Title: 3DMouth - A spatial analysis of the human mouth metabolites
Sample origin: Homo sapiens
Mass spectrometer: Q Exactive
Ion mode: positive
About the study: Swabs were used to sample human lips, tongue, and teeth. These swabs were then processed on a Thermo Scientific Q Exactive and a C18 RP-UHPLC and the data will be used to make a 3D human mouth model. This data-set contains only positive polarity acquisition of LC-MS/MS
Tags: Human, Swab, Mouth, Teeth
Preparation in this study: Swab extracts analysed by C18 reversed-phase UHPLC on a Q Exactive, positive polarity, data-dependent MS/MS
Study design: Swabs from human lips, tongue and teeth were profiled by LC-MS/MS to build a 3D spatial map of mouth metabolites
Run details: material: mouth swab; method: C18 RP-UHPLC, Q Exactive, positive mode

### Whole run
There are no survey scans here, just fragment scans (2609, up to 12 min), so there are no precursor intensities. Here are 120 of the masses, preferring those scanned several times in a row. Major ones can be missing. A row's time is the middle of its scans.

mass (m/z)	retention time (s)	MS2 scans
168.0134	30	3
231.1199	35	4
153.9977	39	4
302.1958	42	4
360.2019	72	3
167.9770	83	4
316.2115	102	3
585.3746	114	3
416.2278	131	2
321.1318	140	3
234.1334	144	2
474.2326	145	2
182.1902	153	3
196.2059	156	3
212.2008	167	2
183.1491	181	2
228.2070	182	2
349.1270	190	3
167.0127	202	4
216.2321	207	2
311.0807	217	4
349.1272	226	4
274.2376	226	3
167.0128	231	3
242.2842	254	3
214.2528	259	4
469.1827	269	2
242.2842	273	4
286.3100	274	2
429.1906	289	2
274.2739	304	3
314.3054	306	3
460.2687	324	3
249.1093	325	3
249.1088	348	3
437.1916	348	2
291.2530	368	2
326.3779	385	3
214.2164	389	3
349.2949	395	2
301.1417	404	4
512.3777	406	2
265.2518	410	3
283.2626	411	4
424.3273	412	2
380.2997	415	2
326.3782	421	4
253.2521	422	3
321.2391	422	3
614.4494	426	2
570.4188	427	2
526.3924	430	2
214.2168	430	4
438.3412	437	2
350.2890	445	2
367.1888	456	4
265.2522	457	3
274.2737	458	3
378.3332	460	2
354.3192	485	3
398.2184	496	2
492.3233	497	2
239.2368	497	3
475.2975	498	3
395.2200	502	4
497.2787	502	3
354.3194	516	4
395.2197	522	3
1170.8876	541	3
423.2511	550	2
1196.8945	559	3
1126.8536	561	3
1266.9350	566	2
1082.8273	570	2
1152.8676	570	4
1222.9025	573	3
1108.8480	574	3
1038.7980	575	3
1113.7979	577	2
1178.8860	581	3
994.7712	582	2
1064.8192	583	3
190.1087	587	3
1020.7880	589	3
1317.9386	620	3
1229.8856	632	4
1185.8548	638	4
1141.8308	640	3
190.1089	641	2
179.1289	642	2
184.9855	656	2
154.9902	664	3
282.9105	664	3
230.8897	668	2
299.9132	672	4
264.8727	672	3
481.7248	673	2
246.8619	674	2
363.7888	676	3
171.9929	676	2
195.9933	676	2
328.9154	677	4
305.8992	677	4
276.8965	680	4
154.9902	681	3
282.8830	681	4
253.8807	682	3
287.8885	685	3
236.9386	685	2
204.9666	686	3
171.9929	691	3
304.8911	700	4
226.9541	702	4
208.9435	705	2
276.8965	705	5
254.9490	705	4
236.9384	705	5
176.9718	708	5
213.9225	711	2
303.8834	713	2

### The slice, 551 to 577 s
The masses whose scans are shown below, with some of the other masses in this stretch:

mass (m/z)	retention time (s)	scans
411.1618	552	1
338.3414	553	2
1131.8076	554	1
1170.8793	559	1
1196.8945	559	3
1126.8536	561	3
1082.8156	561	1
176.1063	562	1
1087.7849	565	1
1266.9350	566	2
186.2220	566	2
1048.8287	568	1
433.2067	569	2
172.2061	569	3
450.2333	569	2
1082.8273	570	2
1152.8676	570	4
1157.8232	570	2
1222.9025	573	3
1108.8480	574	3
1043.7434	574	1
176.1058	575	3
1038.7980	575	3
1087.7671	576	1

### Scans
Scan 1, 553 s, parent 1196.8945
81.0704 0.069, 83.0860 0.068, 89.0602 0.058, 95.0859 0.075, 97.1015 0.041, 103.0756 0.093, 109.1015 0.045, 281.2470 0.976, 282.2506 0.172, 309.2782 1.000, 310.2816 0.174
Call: Small ions: 103.0756 C5H11O2+, 95.0859 C7H11+, 89.0602 C4H9O2+, 83.0860 C6H11+, 81.0704 C6H9+. Formula: undetermined. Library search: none.

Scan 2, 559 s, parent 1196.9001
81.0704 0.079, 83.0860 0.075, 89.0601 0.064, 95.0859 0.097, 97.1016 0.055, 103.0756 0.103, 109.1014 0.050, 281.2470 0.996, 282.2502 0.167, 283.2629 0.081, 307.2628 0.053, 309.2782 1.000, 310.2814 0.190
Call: Small ions: 109.1014 C8H13+, 103.0756 C5H11O2+, 97.1016 C7H13+, 95.0859 C7H11+, 89.0601 C4H9O2+, 83.0860 C6H11+, 81.0704 C6H9+. Formula: undetermined. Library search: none.

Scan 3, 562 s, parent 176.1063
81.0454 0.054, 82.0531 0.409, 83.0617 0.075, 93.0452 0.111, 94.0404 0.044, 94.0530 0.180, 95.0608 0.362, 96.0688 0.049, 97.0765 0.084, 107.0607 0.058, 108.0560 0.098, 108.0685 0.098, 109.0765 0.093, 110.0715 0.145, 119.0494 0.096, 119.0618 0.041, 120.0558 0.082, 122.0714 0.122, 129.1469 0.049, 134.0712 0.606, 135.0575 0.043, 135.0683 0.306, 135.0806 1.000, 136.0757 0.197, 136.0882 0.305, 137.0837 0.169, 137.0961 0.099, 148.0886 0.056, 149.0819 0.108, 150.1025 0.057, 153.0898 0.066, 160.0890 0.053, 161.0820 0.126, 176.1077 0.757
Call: Small ions: 161.0820 C7H13O4+, 149.0819 C6H13O4+, 120.0558 C6H6N3+, 119.0494 C8H7O+, 110.0715 C5H8N3+, 109.0765 C6H9N2+, 108.0560 C5H6N3+, 107.0607 C6H7N2+. Formula: undetermined. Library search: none.

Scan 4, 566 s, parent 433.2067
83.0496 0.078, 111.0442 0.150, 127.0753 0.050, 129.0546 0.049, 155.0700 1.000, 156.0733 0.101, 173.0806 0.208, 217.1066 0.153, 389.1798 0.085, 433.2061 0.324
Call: Best ion formula, uncertain: C20H33O10+. This ion alone may not settle the call.

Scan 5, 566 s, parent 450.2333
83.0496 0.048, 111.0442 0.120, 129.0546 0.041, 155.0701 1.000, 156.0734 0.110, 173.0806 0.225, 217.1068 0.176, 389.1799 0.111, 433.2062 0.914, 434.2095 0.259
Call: Best ion formula, uncertain: C20H36NO10+. This ion alone may not settle the call.

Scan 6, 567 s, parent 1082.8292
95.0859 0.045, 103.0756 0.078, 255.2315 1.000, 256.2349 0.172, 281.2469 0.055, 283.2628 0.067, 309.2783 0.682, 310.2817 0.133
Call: Best ion formula, uncertain: C58H116NO16+.

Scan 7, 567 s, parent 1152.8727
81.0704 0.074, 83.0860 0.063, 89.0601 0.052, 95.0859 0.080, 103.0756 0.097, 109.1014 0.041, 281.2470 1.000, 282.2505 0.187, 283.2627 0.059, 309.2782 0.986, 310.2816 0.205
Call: Small ions: 103.0756 C5H11O2+, 95.0859 C7H11+, 89.0601 C4H9O2+, 83.0860 C6H11+, 81.0704 C6H9+. Formula: undetermined. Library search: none.

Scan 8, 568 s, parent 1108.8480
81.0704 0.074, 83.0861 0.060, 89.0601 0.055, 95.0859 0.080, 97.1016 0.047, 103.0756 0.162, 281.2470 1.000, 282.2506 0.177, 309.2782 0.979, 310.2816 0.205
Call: Small ions: 103.0756 C5H11O2+, 95.0859 C7H11+, 89.0601 C4H9O2+, 83.0861 C6H11+, 81.0704 C6H9+. Formula: undetermined. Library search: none.

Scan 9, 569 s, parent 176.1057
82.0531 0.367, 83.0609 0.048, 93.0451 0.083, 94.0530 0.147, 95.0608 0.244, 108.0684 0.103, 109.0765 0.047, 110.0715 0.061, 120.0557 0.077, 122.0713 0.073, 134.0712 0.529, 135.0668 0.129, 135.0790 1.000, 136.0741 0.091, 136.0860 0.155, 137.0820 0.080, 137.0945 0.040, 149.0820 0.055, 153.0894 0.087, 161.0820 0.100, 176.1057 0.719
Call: Small ions: 161.0820 C7H13O4+, 149.0820 C6H13O4+, 137.0820 C5H13O4+, 135.0668 C6H7N4+, 110.0715 C5H8N3+. Formula: undetermined. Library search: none.

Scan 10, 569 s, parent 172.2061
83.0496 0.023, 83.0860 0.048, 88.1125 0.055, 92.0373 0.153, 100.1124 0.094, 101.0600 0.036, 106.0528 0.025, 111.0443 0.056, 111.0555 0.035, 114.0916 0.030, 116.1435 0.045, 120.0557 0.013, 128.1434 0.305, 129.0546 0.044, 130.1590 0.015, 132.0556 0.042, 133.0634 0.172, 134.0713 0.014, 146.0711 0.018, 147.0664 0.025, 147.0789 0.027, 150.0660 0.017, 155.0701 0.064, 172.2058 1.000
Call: Best ion formula, uncertain: C11H26N+. This scan alone may not settle the call.

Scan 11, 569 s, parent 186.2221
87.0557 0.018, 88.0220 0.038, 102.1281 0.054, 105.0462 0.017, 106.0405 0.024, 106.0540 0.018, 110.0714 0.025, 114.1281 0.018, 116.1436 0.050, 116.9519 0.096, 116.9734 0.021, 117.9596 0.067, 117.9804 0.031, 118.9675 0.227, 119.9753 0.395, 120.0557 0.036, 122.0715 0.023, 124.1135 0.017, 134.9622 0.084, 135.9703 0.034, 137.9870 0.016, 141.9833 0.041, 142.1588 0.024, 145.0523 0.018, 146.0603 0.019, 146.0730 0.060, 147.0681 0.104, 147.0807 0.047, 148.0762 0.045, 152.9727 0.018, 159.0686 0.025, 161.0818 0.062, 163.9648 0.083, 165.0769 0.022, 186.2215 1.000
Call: Best ion formula, uncertain: C12H28N+. Possibly formed in the source.

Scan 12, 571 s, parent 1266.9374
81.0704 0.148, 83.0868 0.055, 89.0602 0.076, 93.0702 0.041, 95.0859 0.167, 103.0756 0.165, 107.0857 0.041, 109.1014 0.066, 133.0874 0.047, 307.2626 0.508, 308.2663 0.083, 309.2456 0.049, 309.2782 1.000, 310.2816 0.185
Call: Small ions: 109.1014 C8H13+, 103.0756 C5H11O2+, 95.0859 C7H11+, 89.0602 C4H9O2+, 81.0704 C6H9+. Formula: undetermined. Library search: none.

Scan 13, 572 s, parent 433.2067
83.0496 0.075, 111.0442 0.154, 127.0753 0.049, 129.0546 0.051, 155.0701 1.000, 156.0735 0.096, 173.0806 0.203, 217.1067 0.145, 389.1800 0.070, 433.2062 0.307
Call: Best ion formula, uncertain: C20H33O10+. This ion alone may not settle the call.

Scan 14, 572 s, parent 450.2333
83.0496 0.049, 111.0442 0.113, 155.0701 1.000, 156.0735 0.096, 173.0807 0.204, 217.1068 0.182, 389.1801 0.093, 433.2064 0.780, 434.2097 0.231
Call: Best ion formula, uncertain: C20H36NO10+. This ion alone may not settle the call.

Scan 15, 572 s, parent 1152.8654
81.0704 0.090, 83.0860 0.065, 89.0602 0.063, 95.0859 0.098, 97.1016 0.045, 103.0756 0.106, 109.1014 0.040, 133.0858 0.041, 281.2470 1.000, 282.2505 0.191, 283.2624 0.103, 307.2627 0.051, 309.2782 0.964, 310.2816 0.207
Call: Small ions: 103.0756 C5H11O2+, 95.0859 C7H11+, 89.0602 C4H9O2+, 83.0860 C6H11+, 81.0704 C6H9+. Formula: undetermined. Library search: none.

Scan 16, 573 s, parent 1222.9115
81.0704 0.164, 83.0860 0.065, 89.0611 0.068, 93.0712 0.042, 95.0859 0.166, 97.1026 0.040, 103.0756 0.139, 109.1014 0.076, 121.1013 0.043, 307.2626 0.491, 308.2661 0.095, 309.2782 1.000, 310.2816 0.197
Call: Small ions: 109.1014 C8H13+, 103.0756 C5H11O2+, 95.0859 C7H11+, 83.0860 C6H11+, 81.0704 C6H9+. Formula: undetermined. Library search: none.

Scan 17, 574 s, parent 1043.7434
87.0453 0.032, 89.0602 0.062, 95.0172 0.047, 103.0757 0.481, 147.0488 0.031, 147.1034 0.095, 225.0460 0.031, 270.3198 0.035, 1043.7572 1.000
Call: Small ions: 103.0757 C5H11O2+, 89.0602 C4H9O2+. Formula: undetermined. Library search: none.

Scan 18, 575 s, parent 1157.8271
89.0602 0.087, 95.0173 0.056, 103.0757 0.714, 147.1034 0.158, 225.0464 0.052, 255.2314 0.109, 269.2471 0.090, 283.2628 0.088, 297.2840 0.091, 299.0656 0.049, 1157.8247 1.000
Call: Small ions: 103.0757 C5H11O2+, 89.0602 C4H9O2+. Formula: undetermined. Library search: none.

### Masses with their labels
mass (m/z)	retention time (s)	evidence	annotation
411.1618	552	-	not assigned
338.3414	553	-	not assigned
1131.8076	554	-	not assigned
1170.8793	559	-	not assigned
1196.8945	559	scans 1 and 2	not assigned
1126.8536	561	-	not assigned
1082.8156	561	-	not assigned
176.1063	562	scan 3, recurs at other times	not assigned (perhaps background, or a peak's tail)
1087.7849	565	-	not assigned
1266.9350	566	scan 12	not assigned
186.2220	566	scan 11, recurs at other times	tentatively C12H28N+ (perhaps background, or a peak's tail)
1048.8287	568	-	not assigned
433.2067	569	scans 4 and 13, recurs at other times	tentatively C20H33O10+ (perhaps background, or a peak's tail)
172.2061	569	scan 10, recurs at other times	tentatively C11H26N+ (perhaps background, or a peak's tail)
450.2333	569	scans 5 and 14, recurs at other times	tentatively C20H36NO10+ (perhaps background, or a peak's tail)
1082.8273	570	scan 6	tentatively C58H116NO16+
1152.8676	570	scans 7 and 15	not assigned
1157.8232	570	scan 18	not assigned
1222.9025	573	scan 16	not assigned
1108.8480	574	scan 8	not assigned
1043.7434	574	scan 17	not assigned
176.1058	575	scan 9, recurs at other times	not assigned (perhaps background, or a peak's tail)
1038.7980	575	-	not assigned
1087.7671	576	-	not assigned